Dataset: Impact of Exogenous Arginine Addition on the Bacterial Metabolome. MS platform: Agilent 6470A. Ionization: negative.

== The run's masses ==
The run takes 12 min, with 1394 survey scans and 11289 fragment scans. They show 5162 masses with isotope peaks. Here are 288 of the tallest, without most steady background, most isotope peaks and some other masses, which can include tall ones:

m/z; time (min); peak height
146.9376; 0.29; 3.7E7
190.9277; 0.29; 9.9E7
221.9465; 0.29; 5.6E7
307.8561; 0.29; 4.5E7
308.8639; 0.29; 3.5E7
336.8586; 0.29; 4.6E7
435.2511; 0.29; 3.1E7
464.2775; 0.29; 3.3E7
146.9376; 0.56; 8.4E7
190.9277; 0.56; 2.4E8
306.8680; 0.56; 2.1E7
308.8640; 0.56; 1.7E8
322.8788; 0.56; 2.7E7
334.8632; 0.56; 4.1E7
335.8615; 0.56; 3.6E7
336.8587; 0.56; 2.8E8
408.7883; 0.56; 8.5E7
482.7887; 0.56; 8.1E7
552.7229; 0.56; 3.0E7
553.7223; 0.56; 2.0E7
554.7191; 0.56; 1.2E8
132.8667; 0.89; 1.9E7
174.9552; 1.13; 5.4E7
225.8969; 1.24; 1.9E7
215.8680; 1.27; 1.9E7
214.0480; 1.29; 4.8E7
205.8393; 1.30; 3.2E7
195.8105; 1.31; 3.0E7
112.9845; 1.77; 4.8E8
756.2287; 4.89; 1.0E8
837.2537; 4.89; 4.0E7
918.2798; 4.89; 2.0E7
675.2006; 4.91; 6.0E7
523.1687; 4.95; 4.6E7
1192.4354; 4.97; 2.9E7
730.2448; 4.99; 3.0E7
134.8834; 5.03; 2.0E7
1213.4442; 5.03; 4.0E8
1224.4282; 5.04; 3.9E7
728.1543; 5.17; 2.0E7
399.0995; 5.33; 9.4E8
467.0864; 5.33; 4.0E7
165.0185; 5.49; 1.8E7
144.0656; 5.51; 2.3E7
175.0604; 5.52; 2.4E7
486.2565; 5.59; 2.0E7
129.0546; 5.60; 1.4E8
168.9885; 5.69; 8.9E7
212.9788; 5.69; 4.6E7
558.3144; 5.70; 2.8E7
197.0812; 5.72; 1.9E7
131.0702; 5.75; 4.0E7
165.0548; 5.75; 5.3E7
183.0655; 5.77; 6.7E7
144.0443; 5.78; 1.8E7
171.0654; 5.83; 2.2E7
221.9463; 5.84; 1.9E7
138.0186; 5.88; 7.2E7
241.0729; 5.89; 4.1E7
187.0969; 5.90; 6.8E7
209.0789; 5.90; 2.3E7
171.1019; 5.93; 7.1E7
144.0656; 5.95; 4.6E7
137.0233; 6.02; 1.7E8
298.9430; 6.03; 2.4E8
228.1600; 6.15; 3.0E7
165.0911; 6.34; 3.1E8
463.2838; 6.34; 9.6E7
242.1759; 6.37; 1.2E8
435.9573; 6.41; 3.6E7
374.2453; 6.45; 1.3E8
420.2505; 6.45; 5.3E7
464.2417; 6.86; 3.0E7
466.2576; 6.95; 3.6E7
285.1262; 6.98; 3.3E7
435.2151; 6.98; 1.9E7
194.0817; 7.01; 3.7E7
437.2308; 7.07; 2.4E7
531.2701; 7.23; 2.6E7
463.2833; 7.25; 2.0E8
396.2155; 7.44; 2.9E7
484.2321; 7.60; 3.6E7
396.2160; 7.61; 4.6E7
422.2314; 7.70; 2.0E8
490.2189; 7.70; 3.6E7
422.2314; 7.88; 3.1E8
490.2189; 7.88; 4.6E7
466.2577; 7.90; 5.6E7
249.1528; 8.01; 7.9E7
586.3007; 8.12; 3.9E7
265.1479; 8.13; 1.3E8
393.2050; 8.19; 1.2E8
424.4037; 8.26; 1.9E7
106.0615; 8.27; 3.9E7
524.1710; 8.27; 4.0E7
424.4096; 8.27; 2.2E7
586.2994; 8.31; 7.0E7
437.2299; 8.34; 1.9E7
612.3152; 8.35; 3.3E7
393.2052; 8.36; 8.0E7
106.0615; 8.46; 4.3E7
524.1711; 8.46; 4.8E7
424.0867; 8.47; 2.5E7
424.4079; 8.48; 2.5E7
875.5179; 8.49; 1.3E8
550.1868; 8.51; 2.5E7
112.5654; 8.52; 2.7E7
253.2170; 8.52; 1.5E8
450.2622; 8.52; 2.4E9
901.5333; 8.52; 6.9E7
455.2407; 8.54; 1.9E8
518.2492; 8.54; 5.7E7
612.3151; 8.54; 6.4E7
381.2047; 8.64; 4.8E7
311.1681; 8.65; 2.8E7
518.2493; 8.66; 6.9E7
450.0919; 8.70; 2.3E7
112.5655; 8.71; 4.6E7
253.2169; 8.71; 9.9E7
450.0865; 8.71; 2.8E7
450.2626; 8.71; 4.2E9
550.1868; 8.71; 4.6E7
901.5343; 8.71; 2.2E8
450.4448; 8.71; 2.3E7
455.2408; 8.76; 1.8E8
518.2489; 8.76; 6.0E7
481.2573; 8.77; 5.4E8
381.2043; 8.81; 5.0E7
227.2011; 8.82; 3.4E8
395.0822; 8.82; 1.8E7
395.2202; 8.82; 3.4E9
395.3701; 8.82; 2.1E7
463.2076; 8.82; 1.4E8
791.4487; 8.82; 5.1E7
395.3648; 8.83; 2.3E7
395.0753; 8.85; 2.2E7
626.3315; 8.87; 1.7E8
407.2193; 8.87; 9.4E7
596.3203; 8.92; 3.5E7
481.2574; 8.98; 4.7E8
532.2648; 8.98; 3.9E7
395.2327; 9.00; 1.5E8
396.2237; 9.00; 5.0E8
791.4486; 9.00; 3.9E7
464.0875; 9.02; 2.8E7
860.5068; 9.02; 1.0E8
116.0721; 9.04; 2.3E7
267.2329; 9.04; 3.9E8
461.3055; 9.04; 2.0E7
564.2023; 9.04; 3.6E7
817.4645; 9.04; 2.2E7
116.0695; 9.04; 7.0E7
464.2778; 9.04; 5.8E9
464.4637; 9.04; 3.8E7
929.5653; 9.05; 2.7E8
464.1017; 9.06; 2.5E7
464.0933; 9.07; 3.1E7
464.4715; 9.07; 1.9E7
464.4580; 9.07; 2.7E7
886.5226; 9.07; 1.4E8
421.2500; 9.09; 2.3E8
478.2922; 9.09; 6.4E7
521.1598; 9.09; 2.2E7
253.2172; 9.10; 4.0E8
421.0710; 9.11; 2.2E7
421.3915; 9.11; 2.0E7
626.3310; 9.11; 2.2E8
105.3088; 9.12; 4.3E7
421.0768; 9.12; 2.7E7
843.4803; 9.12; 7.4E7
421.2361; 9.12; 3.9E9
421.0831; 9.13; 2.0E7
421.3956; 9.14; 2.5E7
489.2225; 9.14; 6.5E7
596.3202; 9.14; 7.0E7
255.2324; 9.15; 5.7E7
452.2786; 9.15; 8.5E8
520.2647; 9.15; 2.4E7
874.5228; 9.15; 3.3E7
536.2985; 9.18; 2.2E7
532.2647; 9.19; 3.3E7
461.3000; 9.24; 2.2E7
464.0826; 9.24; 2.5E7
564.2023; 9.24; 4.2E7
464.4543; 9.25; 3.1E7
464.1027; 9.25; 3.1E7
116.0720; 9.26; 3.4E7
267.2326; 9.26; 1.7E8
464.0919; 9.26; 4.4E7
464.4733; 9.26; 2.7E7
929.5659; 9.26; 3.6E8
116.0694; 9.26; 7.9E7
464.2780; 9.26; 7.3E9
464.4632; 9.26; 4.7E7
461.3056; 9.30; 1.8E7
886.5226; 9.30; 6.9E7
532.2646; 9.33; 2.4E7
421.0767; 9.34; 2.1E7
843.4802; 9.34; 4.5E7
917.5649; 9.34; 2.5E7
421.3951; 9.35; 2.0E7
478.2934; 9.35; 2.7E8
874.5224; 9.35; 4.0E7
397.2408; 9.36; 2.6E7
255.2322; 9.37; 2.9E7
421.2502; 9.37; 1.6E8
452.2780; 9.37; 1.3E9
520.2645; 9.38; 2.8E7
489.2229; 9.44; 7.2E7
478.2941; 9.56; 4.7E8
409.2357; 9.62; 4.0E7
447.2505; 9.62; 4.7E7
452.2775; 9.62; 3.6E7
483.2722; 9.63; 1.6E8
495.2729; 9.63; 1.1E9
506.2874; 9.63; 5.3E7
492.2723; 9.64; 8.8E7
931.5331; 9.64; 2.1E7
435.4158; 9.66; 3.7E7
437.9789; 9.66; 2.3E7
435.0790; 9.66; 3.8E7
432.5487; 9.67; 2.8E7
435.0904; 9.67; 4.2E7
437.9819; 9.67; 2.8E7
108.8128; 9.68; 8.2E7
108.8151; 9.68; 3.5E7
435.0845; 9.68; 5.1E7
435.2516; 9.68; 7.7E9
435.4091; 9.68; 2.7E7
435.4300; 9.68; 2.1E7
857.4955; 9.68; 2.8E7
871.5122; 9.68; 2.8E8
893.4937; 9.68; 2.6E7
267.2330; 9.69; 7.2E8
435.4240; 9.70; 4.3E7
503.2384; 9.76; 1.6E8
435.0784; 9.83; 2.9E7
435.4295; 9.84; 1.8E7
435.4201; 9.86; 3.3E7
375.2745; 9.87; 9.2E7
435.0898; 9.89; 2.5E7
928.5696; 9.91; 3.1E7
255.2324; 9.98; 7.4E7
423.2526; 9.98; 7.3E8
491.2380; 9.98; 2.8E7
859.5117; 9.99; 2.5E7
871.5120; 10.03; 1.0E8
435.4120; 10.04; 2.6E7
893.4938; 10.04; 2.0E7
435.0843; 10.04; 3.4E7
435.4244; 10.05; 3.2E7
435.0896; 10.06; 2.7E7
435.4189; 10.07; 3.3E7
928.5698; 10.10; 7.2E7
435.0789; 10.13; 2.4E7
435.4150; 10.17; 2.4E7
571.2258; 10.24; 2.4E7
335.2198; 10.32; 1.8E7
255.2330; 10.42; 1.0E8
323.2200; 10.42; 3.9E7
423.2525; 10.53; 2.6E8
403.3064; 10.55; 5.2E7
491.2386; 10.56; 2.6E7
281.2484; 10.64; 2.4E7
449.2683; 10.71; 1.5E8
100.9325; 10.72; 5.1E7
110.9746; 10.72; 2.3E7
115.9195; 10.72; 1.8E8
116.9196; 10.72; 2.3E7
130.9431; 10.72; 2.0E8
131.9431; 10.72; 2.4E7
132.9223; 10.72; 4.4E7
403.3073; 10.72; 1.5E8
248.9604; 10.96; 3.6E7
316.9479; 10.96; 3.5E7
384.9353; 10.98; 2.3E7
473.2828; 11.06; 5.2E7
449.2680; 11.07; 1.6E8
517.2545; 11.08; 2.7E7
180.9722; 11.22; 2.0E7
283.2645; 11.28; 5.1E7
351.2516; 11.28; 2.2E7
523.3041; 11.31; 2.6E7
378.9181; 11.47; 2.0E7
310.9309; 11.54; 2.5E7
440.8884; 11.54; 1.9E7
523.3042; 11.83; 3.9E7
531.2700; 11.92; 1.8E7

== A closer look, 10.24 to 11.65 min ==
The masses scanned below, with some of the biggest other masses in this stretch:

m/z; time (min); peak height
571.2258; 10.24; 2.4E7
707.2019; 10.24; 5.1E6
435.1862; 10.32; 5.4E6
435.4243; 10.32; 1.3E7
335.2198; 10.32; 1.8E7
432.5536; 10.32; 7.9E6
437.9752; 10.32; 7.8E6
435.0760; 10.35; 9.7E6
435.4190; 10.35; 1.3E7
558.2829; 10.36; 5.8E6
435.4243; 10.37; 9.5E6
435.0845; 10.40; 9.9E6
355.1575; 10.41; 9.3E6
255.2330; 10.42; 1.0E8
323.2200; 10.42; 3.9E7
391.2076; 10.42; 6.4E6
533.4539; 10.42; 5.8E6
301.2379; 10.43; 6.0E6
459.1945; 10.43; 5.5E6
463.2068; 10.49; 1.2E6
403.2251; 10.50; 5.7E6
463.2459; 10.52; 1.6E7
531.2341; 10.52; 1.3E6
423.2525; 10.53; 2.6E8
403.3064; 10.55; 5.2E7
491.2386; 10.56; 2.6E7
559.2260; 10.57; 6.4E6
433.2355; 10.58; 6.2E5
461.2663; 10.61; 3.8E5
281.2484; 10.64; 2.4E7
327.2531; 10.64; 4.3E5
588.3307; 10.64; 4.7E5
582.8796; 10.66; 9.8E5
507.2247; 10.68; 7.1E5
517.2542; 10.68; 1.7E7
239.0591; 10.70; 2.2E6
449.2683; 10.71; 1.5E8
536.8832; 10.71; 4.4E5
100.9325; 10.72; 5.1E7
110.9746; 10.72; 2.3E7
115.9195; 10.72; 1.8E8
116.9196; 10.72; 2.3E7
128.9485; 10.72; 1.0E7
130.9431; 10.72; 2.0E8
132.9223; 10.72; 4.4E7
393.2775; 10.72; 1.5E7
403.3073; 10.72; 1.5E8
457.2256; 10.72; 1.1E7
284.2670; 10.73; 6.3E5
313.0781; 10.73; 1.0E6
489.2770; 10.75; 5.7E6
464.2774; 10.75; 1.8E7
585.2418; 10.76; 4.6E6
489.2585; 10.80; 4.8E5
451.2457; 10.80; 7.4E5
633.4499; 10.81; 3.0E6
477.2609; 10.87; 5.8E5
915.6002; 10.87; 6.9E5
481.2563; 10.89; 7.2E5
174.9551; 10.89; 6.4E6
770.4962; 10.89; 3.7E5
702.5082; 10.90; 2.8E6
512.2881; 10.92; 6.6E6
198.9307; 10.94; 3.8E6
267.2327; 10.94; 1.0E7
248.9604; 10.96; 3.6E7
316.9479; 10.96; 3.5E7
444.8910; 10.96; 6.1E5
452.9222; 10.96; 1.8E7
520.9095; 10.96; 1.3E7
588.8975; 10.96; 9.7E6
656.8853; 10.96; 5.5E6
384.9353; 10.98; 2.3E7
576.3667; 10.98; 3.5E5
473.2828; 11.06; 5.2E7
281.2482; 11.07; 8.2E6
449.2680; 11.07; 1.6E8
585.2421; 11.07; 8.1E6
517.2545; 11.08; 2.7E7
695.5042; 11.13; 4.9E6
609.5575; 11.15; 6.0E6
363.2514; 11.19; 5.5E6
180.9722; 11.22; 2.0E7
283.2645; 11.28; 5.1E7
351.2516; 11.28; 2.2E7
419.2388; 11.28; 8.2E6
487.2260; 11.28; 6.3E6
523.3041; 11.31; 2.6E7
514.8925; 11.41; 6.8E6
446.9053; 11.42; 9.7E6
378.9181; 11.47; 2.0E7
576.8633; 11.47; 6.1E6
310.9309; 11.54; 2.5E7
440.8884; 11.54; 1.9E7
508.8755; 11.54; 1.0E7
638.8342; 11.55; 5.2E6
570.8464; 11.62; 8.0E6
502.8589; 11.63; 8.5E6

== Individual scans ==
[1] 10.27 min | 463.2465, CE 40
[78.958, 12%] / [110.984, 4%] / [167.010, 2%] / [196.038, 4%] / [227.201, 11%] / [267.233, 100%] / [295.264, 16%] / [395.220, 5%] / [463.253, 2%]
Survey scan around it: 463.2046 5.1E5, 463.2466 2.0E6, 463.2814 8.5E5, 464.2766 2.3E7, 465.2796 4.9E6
Tentatively the lipid PA 19:1 (C22H41O8P, [M-H]-).
Annotated peaks: 395.220 C18H36O7P-; 295.264 C19H35O2-; 267.233 C17H31O2-; 227.201 C14H27O2-; 78.958 O3P-

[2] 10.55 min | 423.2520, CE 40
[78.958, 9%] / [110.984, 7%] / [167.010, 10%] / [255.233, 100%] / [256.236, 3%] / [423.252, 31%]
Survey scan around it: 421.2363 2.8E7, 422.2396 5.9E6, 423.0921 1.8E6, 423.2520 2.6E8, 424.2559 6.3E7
Tentatively CCCCCCCCCCCCCCCC(=O)OCC(O)COP(=O)(O)OC or a related isomer (C20H41O7P, [M-H]-). Likely class: Glycerophospholipids.
Annotated peaks: 423.252 C20H40O7P- (precursor); 255.233 C16H31O2-; 167.010 C4H8O5P-; 110.984 CH4O4P-; 78.958 O3P-

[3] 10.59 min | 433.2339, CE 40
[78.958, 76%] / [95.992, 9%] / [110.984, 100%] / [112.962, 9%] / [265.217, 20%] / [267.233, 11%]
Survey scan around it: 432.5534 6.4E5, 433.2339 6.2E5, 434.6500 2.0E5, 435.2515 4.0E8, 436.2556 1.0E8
Ranked ion formulas (unconfirmed): C21H38O7P- 0.57. The first would be C21H39O7P as [M-H]-. Under C21H38O7P-: peaks explained: 267.233 C17H31O2-, 265.217 C17H29O2-, 110.984 CH4O4P-, 78.958 O3P-. The spectrum may be mixed.

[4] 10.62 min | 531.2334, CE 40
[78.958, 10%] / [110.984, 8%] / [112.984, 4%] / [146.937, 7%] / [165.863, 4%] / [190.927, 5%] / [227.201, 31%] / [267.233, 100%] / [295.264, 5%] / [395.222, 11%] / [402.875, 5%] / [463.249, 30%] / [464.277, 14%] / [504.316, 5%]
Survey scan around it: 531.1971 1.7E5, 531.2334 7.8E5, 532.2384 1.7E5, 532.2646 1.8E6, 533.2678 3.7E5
This mass peaks at the same time as that of scan 1, and the two masses fit one molecule, C22H41O8P, as [M-H]- there and [M-H+HCOONa]- here. That would make the ion C23H41NaO10P-.
Annotated peaks: 295.264 C19H35O2-; 267.233 C17H31O2-; 227.201 C14H27O2-; 112.984 C2H2NaO4-

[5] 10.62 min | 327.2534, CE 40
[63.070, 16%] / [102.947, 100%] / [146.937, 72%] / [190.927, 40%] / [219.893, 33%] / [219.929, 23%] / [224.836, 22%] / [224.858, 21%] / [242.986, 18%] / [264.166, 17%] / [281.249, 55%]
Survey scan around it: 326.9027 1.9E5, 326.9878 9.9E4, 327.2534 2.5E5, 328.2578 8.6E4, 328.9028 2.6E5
Best ion formula, uncertain: C19H35O4-. Much of the strong signal is not assigned to this ion. The spectrum may be mixed.

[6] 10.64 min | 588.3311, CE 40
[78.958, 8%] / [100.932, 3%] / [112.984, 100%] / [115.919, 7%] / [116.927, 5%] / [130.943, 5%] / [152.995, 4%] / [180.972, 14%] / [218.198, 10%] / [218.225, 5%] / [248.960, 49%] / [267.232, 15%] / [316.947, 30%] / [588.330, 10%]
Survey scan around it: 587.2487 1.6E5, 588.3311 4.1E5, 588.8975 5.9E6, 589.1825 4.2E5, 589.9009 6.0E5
Best ion formula, uncertain: C29H51NO9P-. This spectrum alone may not be enough to confirm it. Much of the strong signal is not assigned to this ion. The spectrum may be mixed.

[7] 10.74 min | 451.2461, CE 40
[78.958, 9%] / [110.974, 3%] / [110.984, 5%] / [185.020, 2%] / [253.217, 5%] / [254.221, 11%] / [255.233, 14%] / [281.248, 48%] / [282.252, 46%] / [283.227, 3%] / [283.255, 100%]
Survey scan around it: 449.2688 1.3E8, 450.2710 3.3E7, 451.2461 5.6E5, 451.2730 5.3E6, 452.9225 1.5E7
Tentatively the lipid PA 18:0 (C21H41O8P, [M-H]-). The spectrum may be mixed.
Annotated peaks: 281.248 C18H33O2-; 255.233 C16H31O2-; 253.217 C16H29O2-; 110.984 CH4O4P-; 78.958 O3P-

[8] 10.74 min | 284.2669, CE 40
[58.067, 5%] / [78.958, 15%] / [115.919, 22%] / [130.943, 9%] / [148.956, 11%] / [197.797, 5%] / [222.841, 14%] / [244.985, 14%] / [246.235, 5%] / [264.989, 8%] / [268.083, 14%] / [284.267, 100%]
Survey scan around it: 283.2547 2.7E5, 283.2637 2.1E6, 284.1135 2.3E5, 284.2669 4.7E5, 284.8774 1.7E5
Best ion formula, uncertain: C18H35O2-. The selected precursor is its M+1 isotope peak. The spectrum may be mixed.

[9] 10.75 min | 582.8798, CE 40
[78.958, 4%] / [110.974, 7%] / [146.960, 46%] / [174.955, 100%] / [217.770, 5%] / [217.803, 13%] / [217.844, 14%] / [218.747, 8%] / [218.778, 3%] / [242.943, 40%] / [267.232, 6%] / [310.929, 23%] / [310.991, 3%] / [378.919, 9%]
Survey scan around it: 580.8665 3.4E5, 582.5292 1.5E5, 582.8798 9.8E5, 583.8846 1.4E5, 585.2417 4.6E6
Likely inorganic or metal-containing ion.

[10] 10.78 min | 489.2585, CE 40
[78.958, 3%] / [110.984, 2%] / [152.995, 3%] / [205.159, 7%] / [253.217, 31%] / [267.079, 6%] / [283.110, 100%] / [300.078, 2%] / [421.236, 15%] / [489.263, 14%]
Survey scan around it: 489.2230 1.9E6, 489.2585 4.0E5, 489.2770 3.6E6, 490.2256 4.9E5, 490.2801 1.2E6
Ranked ion formulas (unconfirmed): C24H42O8P- 0.35. The spectrum may be mixed.

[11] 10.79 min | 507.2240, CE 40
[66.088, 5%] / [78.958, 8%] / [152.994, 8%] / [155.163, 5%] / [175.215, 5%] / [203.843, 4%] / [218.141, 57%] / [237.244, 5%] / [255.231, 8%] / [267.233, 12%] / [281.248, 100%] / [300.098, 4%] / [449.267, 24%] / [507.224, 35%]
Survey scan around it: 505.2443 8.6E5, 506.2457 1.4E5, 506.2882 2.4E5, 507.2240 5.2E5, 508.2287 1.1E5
Ranked ion formulas (unconfirmed): C26H36ClN2O6- 0.08.

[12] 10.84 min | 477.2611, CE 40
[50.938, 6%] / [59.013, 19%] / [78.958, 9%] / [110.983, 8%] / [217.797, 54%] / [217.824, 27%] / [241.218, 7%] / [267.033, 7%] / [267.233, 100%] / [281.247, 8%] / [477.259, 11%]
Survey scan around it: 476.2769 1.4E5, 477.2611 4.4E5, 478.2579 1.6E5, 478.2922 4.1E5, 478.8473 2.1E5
Best ion formula, uncertain: C23H42O8P-. This ion alone may not settle the call.
Annotated peaks: 477.259 C23H42O8P- (precursor); 281.247 C18H33O2-; 267.233 C17H31O2-; 78.958 O3P-; 59.013 C2H3O2-

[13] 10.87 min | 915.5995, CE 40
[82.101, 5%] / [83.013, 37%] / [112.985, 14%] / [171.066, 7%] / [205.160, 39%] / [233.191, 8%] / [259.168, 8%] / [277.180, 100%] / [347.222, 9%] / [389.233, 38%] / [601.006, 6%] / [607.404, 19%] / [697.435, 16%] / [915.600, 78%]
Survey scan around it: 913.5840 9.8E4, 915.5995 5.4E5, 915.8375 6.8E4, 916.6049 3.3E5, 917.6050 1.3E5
[M-H]- of C56H84O10; best candidate, uncertain: CC(C)(C)c1cc(CCC(=O)OCC(CO)(COC(=O)CCc2cc(C(C)(C)C)c(O)c(C(C)(C)C)c2)COC(=O)CCc2cc(C(C)(C)C)c(O)c(C(C)(C)C)c2)cc(C(C)(C)C)c1O.
Possible structures for C56H84O10 [M-H]- (probability): CC(C)(C)c1cc(CCC(=O)OCC(CO)(COC(=O)CCc2cc(C(C)(C)C)c(O)c(C(C)(C)C)c2)COC(=O)CCc2cc(C(C)(C)C)c(O)c(C(C)(C)C)c2)cc(C(C)(C)C)c1O 0.52; something else 0.48
Annotated peaks: 915.600 C56H83O10- (precursor); 389.233 C23H33O5-; 347.222 C21H31O4-; 277.180 C17H25O3-; 259.168 C17H23O2-; 233.191 C16H25O-; 205.160 C14H21O-; 171.066 C8H11O4-; 83.013 C4H3O2-

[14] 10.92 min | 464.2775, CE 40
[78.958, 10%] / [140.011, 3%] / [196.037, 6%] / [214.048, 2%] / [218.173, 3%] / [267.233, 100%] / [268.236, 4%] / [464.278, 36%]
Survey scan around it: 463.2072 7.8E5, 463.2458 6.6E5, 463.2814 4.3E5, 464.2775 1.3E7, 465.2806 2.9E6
[M-H]- of LPE 17:1, C22H44NO7P (rule-based lipid annotation).
Annotated peaks: 464.278 C22H43NO7P- (precursor); 267.233 C17H31O2-; 196.037 C5H11NO5P-; 78.958 O3P-

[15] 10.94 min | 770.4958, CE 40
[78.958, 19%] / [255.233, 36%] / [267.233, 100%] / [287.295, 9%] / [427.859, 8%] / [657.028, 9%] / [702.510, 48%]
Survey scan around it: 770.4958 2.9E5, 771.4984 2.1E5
Best ion formula, uncertain: C41H73NO10P-.
Annotated peaks: 287.295 C18H39O2-; 267.233 C17H31O2-; 78.958 O3P-

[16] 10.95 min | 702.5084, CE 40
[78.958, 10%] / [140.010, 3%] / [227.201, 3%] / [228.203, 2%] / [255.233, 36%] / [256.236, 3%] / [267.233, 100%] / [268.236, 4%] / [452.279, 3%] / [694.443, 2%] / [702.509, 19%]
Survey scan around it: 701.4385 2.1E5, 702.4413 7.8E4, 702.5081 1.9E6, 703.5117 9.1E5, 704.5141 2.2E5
Fragments are those of a phosphatidylethanolamine. Mass fits PE 16:0_17:1, C38H74NO8P, as [M-H]-. Chain lengths come from the fragments; sn-positions and double-bond positions are open.
Annotated peaks: 702.509 C38H73NO8P- (precursor); 267.233 C17H31O2-; 255.233 C16H31O2-; 78.958 O3P-

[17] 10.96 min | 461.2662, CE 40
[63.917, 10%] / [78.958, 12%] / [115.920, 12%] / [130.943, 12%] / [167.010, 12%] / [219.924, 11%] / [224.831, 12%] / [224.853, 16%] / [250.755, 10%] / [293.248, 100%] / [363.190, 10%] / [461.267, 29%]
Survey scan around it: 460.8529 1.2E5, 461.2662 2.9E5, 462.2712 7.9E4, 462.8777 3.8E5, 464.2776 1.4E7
Ranked ion formulas (unconfirmed): C23H42O7P- 0.32.

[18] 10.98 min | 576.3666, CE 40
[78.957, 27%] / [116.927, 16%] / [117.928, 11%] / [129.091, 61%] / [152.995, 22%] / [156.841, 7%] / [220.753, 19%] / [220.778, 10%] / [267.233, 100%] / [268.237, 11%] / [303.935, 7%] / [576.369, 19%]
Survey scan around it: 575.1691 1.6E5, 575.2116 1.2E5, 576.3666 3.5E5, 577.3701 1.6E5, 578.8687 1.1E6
Tentatively the lipid PE 24:1 (C29H56NO8P, [M-H]-).
Annotated peaks: 576.369 C29H55NO8P- (precursor); 267.233 C17H31O2-; 152.995 C3H6O5P-; 129.091 C7H13O2-

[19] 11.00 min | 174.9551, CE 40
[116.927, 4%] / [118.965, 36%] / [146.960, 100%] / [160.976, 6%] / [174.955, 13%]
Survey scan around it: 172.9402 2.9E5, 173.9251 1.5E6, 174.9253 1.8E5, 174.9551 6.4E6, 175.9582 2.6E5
Probably not a sample metabolite as such: calcium adduct ion, CaC3H3O6-.

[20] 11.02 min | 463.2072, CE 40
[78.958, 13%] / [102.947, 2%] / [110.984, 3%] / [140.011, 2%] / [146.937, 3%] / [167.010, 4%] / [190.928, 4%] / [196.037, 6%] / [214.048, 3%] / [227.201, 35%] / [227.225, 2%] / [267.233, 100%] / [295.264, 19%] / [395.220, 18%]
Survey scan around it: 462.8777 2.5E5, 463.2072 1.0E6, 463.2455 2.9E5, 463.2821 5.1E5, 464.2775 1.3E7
Best ion formula, uncertain: C19H37NaO9P-. This ion alone may not settle the call. The spectrum may be mixed.
Annotated peaks: 395.220 C18H36O7P-; 267.233 C17H31O2-; 227.201 C14H27O2-; 78.958 O3P-

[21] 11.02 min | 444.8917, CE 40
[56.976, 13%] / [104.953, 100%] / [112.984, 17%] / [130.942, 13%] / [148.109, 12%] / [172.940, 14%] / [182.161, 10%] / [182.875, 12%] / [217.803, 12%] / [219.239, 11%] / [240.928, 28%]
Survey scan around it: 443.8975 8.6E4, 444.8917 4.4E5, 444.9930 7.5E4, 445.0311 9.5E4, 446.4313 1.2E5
Likely inorganic or metal-containing ion.

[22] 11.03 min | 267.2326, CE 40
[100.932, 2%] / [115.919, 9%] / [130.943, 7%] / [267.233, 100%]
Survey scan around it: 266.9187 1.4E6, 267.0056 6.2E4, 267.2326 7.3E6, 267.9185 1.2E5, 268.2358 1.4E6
The ion is C17H31O2-. May be an in-source fragment.

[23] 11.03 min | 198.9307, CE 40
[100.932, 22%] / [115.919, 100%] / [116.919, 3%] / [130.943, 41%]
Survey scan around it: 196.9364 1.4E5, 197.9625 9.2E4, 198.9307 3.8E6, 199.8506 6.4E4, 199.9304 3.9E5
Likely inorganic or metal-containing ion.

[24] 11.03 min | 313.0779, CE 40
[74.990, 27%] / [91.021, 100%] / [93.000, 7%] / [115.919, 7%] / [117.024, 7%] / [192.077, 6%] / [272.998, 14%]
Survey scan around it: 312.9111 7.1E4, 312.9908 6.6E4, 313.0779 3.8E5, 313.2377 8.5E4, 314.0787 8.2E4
Ranked ion formulas (unconfirmed): C15H13N4O2S- 0.08.

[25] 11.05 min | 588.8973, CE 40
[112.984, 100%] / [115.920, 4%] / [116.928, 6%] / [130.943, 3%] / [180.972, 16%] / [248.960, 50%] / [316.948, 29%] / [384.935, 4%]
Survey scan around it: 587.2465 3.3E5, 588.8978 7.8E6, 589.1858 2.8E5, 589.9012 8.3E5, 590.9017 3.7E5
Likely inorganic or metal-containing ion.

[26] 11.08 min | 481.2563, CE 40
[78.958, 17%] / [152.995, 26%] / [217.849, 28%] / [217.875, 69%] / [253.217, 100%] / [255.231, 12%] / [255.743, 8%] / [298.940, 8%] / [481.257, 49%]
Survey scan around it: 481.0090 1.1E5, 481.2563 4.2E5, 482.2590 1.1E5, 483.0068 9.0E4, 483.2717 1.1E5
The ion is C22H42O9P-. Likely class: Glycerophospholipids.
Annotated peaks: 481.257 C22H42O9P- (precursor); 255.231 C16H31O2-; 253.217 C16H29O2-; 152.995 C3H6O5P-; 78.958 O3P-

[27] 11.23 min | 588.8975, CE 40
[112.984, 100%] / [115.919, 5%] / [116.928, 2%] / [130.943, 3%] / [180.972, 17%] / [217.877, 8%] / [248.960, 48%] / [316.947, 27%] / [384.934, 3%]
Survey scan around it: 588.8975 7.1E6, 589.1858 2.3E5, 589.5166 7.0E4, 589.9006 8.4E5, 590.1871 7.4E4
Likely inorganic or metal-containing ion.

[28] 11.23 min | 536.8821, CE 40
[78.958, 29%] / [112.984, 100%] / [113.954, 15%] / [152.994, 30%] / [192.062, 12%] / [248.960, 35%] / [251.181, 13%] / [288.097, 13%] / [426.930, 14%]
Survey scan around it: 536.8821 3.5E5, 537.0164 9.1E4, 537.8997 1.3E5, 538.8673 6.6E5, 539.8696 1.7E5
Likely inorganic or metal-containing ion.

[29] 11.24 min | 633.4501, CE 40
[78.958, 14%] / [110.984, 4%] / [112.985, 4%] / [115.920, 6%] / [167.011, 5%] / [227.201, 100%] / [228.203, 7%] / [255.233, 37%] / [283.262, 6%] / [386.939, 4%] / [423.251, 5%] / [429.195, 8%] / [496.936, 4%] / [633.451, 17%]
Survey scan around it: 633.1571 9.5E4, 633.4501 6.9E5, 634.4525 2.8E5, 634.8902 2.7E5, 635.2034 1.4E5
Ion C34H66O8P-, likely [M-H]- of C34H67O8P; structure open. Likely class: Glycerophospholipids.
Possible structures for C34H67O8P [M-H]- (probability): CCCCCCCCCCCCCCCC(=O)OCC(COP(=O)(O)OC)OC(=O)CCCCCCCCCCCCC 0.28; CCCCCCCCCCCCCCCC(=O)OC(COC(=O)CCCCCCCCCCCCC)COP(=O)(O)OC 0.22; something else 0.50
Annotated peaks: 633.451 C34H66O8P- (precursor); 423.251 C20H40O7P-; 283.262 C18H35O2-; 255.233 C16H31O2-; 227.201 C14H27O2-; 167.011 C4H8O5P-; 78.958 O3P-

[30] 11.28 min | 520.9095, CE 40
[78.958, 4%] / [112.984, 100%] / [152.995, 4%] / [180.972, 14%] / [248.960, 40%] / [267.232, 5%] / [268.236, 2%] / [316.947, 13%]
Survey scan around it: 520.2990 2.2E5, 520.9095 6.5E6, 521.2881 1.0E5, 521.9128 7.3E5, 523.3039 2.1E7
Likely inorganic or metal-containing ion.

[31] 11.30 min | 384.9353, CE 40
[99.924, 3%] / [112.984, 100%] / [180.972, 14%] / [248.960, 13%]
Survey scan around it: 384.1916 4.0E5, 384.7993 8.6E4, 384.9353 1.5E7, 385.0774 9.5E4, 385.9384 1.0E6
Probably not a sample metabolite as such: salt cluster ion, C6O6F9Na2-.

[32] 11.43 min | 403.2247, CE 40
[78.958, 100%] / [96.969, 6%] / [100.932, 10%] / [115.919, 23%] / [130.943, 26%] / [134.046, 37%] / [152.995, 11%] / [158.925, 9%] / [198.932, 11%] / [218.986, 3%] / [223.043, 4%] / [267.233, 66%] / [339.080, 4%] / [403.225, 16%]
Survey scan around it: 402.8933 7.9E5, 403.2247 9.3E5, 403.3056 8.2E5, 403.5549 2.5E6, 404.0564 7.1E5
Best ion formula, uncertain: C20H36O6P-. The spectrum may be mixed.
Possible structures for C20H37O6P [M-H]- (probability): CCCCCCC1CC1CCCCCCCC(=O)OCC1COP(=O)(O)O1 0.16; CCCCCCCC=CCCCCCCCC(=O)OCC1COP(=O)(O)O1 (in silico) 0.05; something else 0.79
Annotated peaks: 403.225 C20H36O6P- (precursor); 267.233 C17H31O2-; 152.995 C3H6O5P-; 96.969 H2O4P-; 78.958 O3P-

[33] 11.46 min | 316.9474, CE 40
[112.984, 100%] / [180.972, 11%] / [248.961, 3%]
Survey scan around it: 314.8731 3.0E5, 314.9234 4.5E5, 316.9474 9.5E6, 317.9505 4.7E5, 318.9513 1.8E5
Probably not a sample metabolite as such: salt cluster ion, C5HO6F6Na2-.

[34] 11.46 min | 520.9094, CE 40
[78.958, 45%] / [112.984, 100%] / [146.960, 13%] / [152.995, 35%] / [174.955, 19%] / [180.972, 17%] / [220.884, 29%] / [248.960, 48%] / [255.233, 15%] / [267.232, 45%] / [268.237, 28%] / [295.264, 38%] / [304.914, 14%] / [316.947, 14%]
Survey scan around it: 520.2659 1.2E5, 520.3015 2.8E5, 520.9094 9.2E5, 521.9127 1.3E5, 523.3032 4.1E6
Likely inorganic or metal-containing ion.

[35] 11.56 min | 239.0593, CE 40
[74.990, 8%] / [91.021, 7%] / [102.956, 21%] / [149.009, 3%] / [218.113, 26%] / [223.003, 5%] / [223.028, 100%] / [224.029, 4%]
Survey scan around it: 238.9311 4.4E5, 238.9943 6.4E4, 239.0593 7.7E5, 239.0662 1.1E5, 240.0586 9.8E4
Ranked ion formulas (unconfirmed): C8H15O6S- 0.20.

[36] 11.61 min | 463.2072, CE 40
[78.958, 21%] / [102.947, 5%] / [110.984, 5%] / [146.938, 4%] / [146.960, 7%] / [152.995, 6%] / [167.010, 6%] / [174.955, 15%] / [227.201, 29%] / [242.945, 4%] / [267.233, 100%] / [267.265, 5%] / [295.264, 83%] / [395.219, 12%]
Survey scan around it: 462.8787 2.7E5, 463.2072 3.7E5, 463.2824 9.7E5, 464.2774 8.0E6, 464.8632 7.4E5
Best ion formula, uncertain: C19H37NaO9P-. This ion alone may not settle the call. The spectrum may be mixed.
Annotated peaks: 395.219 C18H36O7P-; 267.233 C17H31O2-; 227.201 C14H27O2-; 78.958 O3P-

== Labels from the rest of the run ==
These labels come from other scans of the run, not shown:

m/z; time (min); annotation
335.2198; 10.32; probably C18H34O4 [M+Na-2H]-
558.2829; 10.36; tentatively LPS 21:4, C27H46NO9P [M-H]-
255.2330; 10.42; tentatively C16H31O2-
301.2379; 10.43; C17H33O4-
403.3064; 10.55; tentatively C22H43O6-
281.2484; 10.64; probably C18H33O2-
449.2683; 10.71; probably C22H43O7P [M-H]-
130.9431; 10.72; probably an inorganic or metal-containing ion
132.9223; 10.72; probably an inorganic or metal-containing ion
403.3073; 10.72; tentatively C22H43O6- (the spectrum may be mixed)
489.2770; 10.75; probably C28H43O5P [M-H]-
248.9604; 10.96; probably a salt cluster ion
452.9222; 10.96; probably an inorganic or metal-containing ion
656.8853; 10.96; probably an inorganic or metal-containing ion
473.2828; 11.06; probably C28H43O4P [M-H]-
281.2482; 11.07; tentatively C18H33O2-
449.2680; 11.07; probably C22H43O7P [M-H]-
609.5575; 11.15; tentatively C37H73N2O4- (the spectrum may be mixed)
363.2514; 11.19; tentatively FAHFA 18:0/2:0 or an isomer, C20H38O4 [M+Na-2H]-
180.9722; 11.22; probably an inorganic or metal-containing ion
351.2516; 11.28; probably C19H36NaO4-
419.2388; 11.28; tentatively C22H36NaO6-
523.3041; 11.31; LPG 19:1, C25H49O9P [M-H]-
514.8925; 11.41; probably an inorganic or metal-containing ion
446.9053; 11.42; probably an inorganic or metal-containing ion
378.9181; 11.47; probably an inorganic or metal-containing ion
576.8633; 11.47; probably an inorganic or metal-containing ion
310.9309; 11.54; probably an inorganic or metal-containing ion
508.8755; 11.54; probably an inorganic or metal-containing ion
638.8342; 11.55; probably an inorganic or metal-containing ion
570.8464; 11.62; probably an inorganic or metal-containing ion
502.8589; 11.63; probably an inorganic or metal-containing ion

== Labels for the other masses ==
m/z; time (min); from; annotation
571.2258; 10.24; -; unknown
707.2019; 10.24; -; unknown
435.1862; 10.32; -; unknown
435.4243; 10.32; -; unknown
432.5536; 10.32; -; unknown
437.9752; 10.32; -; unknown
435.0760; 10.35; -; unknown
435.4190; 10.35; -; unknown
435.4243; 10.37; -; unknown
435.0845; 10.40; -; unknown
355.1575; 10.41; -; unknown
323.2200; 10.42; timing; probably [M-H+HCOONa]- of the molecule that gives 255.2330 (tentatively C16H32O2)
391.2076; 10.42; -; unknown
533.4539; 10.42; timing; probably [2M+Na-2H]- of the molecule that gives 255.2330 (tentatively C16H32O2)
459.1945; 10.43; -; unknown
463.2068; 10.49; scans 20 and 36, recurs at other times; tentatively C19H37NaO9P- (the spectrum may be mixed) (perhaps background, or a peak's tail)
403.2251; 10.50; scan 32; tentatively C20H36O6P- (the spectrum may be mixed)
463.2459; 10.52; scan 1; tentatively PA 19:1, C22H41O8P [M-H]-
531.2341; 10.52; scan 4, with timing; probably [M-H+HCOONa]- of the molecule that gives 463.2459 (tentatively PA 19:1)
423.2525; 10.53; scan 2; tentatively CCCCCCCCCCCCCCCC(=O)OCC(O)COP(=O)(O)OC or an isomer, C20H41O7P [M-H]-
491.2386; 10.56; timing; probably [M-H+HCOONa]- of the molecule that gives 423.2525 (tentatively CCCCCCCCCCCCCCCC(=O)OCC(O)COP(=O)(O)OC or an isomer)
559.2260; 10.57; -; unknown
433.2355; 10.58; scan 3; unknown
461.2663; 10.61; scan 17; unknown
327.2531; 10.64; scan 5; tentatively C19H35O4- (the spectrum may be mixed)
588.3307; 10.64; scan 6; tentatively C29H51NO9P- (the spectrum may be mixed)
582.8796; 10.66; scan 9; probably an inorganic or metal-containing ion
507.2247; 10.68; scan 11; unknown
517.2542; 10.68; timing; probably [M-H+HCOONa]- of the molecule that gives 449.2683 (C22H43O7P)
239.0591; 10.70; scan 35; unknown
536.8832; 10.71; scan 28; probably an inorganic or metal-containing ion
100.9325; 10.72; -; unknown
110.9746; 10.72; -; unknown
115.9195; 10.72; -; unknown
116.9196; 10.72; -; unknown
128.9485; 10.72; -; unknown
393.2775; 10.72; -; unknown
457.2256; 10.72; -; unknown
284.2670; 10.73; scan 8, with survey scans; probably an isotope peak of 283.2636
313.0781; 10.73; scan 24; unknown
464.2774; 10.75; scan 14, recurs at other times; LPE 17:1, C22H44NO7P [M-H]- (perhaps background, or a peak's tail)
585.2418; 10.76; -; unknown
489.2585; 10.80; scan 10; unknown
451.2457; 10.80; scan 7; tentatively PA 18:0, C21H41O8P [M-H]- (the spectrum may be mixed)
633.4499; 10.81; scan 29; probably C34H67O8P [M-H]-
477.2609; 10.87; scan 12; tentatively C23H42O8P-
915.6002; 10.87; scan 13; tentatively CC(C)(C)c1cc(CCC(=O)OCC(CO)(COC(=O)CCc2cc(C(C)(C)C)c(O)c(C(C)(C)C)c2)COC(=O)CCc2cc(C(C)(C)C)c(O)c(C(C)(C)C)c2)cc(C(C)(C)C)c1O, C56H84O10 [M-H]-, usually a lab contaminant
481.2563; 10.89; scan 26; C22H42O9P-
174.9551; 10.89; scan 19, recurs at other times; probably a calcium adduct ion (perhaps background, or a peak's tail)
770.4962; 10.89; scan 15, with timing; tentatively C41H73NO10P-, though it may just be [M-H+HCOONa]- of the molecule that gives 702.5082 (PE 16:0_17:1)
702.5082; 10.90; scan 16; PE 16:0_17:1, C38H74NO8P [M-H]-
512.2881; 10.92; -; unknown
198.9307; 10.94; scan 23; probably an inorganic or metal-containing ion
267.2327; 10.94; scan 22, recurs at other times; probably C17H31O2- (perhaps background, or a peak's tail)
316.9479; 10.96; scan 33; probably a salt cluster ion
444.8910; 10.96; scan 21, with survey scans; probably an isotope peak of 442.8935
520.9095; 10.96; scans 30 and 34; probably an inorganic or metal-containing ion
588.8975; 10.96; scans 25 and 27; probably an inorganic or metal-containing ion
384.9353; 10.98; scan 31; probably a salt cluster ion
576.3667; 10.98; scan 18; tentatively PE 24:1, C29H56NO8P [M-H]-
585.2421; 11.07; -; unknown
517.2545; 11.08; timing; probably [M-H+HCOONa]- of the molecule that gives 449.2680 (C22H43O7P)
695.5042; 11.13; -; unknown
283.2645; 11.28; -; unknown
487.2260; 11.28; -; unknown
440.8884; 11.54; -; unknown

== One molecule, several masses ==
- At 10.42 min, 3 masses probably come from one molecule, C16H32O2: 255.2330 [M-H]-, 323.2200 [M-H+HCOONa]- and 533.4539 [2M+Na-2H]-.
- At 10.52 min, 2 masses probably come from one molecule, tentatively PA 19:1 (C22H41O8P): 463.2459 [M-H]- and 531.2341 [M-H+HCOONa]-.
- At 10.53 min, 2 masses probably come from one molecule, tentatively CCCCCCCCCCCCCCCC(=O)OCC(O)COP(=O)(O)OC or an isomer (C20H41O7P): 423.2525 [M-H]- and 491.2386 [M-H+HCOONa]-.
- At 10.71 min, 2 masses probably come from one molecule, C22H43O7P: 449.2683 [M-H]- and 517.2542 [M-H+HCOONa]-.
- At 11.07 min, 2 masses probably come from one molecule, C22H43O7P: 449.2680 [M-H]- and 517.2545 [M-H+HCOONa]-.